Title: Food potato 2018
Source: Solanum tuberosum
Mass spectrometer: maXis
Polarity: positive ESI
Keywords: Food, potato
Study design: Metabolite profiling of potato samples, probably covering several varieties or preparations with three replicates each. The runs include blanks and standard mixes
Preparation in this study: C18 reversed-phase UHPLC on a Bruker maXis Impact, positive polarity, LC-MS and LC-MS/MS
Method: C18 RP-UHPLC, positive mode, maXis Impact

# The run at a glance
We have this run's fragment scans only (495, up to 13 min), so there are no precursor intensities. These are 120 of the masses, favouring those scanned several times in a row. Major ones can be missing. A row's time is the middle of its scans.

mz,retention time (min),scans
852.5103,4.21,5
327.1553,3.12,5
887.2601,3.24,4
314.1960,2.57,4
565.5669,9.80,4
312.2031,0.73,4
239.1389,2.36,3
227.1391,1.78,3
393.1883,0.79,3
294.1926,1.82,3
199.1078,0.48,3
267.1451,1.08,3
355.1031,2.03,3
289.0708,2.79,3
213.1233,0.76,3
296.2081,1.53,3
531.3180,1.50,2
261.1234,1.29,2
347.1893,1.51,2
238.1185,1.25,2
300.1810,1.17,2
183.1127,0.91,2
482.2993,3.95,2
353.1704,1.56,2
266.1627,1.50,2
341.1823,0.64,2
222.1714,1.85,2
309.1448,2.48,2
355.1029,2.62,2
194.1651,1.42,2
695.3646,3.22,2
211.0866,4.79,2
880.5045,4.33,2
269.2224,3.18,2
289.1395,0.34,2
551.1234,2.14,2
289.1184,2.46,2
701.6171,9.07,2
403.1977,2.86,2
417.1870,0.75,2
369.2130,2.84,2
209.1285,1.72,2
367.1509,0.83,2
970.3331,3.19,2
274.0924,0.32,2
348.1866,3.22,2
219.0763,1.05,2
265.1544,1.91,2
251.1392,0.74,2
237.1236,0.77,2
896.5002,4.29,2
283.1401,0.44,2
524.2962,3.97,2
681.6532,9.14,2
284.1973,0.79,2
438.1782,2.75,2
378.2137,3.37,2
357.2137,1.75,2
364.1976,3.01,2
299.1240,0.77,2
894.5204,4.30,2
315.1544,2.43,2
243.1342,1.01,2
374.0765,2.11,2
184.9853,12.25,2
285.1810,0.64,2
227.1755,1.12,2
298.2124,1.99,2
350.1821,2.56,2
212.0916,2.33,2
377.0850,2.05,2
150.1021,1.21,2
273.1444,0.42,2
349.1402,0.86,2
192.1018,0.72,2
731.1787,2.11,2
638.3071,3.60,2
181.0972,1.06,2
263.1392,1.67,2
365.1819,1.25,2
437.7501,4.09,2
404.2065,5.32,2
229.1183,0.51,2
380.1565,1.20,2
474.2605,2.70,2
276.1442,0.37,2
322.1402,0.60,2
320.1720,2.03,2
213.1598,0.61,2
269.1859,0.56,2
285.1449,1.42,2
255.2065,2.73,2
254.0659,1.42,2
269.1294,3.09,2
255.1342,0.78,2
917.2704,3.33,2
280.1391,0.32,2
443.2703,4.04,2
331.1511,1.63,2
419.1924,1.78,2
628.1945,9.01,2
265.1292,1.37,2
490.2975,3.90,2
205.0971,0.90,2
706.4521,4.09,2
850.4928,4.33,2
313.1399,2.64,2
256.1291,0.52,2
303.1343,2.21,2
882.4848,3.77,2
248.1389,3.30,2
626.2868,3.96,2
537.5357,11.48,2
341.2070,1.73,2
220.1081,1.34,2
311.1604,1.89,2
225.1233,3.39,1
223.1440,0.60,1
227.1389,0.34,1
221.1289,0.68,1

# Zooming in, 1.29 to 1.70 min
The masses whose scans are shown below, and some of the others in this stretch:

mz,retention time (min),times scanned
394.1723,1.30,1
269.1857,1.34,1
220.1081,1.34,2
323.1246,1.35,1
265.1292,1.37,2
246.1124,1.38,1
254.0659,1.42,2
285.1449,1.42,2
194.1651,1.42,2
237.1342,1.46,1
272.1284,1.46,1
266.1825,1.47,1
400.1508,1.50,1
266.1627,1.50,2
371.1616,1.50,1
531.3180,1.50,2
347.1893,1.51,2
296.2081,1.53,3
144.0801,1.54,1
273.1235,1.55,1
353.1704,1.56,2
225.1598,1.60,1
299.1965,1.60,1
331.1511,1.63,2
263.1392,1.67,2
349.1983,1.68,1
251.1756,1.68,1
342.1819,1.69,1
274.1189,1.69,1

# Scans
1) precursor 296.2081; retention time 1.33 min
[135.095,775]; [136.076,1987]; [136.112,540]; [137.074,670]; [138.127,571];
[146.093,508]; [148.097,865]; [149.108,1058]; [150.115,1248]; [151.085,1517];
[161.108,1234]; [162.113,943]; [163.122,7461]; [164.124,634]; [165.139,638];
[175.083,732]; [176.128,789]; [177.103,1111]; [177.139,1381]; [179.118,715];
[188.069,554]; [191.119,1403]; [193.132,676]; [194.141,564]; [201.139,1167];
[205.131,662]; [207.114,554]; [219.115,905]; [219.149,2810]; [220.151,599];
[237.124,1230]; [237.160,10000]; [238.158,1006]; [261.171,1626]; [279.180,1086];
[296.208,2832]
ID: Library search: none. Candidate ion formulas, none certain: C14H26N5O2+, score 0.24. Neutral losses: NH3 to 279.180, H2O + NH3 to 261.171. By mass alone: 165.139 C10H17N2+, 163.122 C10H15N2+, 162.113 C7H16NO3+, 148.097 C6H14NO3+, 138.127 C9H16N+.

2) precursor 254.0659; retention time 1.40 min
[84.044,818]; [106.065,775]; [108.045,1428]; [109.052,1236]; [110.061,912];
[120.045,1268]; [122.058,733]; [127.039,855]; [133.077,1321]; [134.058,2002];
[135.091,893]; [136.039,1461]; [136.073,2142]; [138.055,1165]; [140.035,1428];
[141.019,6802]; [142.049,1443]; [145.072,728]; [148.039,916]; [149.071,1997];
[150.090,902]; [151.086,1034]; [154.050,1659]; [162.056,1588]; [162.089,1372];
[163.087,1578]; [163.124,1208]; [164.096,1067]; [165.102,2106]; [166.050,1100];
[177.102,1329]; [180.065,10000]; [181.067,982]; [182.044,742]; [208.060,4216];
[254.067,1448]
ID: C11H12NO6+; most likely C11H11NO6 as [M+H]+. No structure assigned. Confidence 0.74. Likely class: Carboxylic acids and derivatives.

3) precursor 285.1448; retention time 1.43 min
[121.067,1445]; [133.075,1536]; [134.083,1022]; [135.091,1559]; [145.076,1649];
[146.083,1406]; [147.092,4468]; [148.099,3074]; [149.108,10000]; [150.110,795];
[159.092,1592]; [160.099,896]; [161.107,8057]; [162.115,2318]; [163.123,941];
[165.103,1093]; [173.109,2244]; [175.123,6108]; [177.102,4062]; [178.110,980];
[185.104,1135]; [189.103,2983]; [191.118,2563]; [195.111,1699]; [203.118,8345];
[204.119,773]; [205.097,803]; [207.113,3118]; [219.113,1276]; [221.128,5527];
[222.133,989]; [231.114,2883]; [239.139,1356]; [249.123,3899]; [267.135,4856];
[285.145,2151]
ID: C13H21N2O5+; most likely C13H20N2O5 as [M+H]+. No structure assigned. Confidence 0.93.

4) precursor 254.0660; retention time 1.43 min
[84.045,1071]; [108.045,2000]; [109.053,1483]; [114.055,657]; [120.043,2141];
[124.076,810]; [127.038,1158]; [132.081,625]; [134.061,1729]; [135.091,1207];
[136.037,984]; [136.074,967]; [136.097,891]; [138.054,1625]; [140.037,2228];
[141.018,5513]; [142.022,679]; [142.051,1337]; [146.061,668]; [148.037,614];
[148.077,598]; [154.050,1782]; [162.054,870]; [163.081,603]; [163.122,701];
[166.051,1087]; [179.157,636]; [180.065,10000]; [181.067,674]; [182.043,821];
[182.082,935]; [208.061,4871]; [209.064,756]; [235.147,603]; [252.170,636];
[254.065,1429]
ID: C11H12NO6+; most likely C11H11NO6 as [M+H]+. No structure assigned. Confidence 0.73. Likely class: Carboxylic acids and derivatives.

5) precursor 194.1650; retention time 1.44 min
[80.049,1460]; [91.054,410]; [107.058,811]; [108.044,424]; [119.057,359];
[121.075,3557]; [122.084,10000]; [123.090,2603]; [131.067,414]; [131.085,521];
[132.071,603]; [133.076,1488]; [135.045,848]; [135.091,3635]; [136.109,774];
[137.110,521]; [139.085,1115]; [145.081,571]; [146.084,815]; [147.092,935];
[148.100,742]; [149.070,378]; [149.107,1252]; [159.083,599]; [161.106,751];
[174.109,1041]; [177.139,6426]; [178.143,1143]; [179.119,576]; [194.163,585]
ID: C11H20N3+; most likely C11H19N3 as [M+H]+. No structure assigned. Confidence 0.97.

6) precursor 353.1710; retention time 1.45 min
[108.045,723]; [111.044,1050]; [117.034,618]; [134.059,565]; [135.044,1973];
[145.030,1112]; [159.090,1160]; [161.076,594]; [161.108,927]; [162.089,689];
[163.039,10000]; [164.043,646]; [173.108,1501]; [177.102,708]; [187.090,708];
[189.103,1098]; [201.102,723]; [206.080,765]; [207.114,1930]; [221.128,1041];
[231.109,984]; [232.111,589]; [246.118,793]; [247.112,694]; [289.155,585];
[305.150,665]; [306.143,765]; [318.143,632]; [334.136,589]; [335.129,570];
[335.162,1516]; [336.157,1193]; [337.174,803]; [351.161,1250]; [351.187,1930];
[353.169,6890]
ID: Best ion formula, uncertain: C17H25N2O6+. Confidence 0.57.

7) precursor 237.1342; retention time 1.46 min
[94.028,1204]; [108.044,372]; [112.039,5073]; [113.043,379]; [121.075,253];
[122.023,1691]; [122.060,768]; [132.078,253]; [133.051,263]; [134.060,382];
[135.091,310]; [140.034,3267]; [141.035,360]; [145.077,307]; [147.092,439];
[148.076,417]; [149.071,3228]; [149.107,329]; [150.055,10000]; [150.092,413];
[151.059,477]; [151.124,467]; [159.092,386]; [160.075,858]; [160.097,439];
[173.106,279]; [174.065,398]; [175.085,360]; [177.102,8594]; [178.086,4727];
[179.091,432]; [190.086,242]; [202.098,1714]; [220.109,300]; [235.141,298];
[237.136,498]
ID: Best ion formula, uncertain: C11H17N4O2+. This spectrum alone may not be enough to confirm it. Confidence 0.83.

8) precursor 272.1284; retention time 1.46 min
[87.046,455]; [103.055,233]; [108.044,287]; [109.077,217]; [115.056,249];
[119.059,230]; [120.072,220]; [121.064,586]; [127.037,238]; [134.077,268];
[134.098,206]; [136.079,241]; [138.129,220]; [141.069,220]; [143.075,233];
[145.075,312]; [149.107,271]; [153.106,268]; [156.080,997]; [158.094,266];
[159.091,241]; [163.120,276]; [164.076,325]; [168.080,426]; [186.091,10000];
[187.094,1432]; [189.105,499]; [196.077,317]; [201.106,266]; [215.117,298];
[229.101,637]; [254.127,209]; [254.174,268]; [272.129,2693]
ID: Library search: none. Candidate ion formulas, none certain: C16H18NO3+, score 0.60. Top candidate: [M+H]+ of C16H17NO3.

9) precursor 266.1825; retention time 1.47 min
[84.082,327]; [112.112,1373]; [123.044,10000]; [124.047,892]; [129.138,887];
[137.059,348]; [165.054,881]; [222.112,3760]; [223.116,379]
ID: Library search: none. No confident formula. By mass alone: 129.138 C7H17N2+, 112.112 C7H14N+.

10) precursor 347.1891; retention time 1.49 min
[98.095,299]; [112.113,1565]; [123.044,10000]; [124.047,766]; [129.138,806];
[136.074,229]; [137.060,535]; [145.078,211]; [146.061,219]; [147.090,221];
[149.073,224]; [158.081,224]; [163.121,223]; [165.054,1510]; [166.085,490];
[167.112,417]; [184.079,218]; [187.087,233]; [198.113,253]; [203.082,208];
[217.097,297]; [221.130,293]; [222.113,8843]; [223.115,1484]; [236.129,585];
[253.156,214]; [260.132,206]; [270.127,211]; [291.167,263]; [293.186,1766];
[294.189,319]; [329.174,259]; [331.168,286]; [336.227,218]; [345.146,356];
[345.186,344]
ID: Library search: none. No confident formula. By mass alone: 129.138 C7H17N2+, 112.113 C7H14N+.

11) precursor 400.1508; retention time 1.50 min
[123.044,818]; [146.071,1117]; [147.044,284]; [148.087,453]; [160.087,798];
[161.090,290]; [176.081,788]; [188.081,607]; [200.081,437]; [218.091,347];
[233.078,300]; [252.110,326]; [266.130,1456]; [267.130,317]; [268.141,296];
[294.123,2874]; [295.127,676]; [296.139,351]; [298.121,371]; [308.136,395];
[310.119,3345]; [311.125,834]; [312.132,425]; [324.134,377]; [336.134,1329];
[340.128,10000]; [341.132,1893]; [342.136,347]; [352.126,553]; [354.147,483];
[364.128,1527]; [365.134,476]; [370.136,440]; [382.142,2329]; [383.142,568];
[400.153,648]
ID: C20H22N3O6+; most likely C20H21N3O6 as [M+H]+. No structure assigned. Confidence 0.87.

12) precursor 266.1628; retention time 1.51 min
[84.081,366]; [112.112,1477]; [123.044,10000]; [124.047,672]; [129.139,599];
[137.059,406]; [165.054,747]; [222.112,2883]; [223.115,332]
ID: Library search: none. No confident formula. By mass alone: 129.139 C7H17N2+, 112.112 C7H14N+.

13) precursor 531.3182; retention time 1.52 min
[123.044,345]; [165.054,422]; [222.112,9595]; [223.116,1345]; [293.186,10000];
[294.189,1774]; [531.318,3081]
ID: [M+H]+ of C28H42N4O6, probably Kukoamine A, O=C(CCc1ccc(O)c(O)c1)NCCCNCCCCNCCCNC(=O)CCc1ccc(O)c(O)c1. Confidence 0.80. Likely class: Phenols.
Ranked candidates for C28H42N4O6 [M+H]+: Kukoamine A, O=C(CCc1ccc(O)c(O)c1)NCCCNCCCCNCCCNC(=O)CCc1ccc(O)c(O)c1: 0.80 | Kukoamine B, NCCCN(CCCCNCCCNC(=O)CCc1ccc(O)c(O)c1)C(=O)CCc1ccc(O)c(O)c1: 0.14 | something else: 0.06

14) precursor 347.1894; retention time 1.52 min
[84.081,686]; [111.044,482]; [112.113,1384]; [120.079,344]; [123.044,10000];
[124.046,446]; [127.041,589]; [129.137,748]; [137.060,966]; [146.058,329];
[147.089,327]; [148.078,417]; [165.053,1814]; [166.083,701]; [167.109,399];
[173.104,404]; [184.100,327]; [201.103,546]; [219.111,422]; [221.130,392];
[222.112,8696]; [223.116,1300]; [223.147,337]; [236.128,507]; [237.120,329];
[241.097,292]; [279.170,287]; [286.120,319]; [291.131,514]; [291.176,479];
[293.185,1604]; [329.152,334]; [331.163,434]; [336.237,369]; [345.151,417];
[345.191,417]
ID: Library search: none. No confident formula. By mass alone: 123.044 C7H7O2+, 112.113 C7H14N+, 84.081 C5H10N+.

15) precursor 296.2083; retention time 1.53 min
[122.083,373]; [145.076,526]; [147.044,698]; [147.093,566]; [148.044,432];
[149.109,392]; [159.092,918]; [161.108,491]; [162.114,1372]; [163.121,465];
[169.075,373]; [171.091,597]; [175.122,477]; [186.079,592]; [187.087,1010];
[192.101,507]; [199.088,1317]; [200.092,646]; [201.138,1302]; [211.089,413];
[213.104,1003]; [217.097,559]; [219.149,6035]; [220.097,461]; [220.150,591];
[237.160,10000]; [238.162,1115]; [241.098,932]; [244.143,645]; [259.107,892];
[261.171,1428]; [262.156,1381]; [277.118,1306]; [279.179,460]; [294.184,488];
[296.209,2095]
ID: Best ion formula, uncertain: C14H26N5O2+. Confidence 0.51.

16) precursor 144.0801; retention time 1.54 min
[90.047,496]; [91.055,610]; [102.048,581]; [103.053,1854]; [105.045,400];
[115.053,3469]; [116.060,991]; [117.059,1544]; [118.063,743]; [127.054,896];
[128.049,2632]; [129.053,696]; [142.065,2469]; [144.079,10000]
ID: The ion is C10H10N+. Confidence 1.00. Likely class: Indoles and derivatives.

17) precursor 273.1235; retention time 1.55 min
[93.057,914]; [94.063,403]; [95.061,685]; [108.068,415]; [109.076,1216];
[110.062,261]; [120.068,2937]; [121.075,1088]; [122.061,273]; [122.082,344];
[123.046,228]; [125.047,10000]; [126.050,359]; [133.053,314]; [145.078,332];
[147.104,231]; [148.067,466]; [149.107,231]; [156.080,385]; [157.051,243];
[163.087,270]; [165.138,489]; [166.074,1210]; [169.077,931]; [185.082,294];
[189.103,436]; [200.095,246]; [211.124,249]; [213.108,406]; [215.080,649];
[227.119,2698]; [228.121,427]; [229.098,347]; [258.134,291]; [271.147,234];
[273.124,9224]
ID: C15H17N2O3+; most likely C15H16N2O3 as [M+H]+. No structure assigned. Confidence 0.94.

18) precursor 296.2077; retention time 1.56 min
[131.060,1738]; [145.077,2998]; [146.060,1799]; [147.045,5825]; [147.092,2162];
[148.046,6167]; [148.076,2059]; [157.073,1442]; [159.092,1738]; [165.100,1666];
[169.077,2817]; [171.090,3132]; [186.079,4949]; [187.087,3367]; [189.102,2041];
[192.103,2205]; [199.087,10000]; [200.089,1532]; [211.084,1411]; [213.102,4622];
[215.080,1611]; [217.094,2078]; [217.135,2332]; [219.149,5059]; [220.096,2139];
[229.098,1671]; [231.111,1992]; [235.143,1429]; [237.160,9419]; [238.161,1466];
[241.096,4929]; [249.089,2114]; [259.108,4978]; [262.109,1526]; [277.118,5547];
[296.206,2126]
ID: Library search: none. No confident formula. By mass alone: 131.060 C8H7N2+.

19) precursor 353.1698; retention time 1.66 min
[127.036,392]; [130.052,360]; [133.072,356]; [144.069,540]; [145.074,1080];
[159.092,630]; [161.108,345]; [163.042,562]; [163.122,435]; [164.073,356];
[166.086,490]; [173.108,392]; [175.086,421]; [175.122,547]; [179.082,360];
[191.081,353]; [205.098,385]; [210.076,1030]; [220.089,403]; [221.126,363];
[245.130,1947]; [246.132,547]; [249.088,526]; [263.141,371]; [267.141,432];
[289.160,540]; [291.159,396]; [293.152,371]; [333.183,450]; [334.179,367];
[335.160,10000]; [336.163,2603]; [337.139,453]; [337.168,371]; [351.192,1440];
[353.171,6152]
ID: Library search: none. Candidate ion formulas, none certain: C17H25N2O6+, score 0.45. By mass alone: 159.092 C10H11N2+.

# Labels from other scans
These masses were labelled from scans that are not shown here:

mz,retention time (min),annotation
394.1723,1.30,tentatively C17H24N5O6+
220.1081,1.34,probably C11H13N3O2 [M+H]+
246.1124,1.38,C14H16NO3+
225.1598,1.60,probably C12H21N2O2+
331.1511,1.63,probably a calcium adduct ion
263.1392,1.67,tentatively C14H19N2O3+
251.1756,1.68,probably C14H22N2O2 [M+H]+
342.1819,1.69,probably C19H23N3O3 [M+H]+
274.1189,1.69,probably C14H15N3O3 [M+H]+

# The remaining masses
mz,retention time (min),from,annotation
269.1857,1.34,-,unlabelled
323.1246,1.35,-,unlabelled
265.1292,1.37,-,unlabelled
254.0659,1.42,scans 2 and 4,probably C11H11NO6 [M+H]+
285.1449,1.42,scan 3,probably C13H20N2O5 [M+H]+
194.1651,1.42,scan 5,probably C11H19N3 [M+H]+
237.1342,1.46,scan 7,tentatively C11H17N4O2+
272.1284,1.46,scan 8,unlabelled
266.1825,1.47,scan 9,unlabelled
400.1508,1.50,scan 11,probably C20H21N3O6 [M+H]+
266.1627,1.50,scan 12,unlabelled
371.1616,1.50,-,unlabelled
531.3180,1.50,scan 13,"likely Kukoamine A, C28H42N4O6 [M+H]+"
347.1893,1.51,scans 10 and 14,unlabelled
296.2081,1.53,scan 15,tentatively C14H26N5O2+
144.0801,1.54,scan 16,C10H10N+
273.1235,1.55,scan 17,probably C15H16N2O3 [M+H]+
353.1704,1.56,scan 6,tentatively C17H25N2O6+
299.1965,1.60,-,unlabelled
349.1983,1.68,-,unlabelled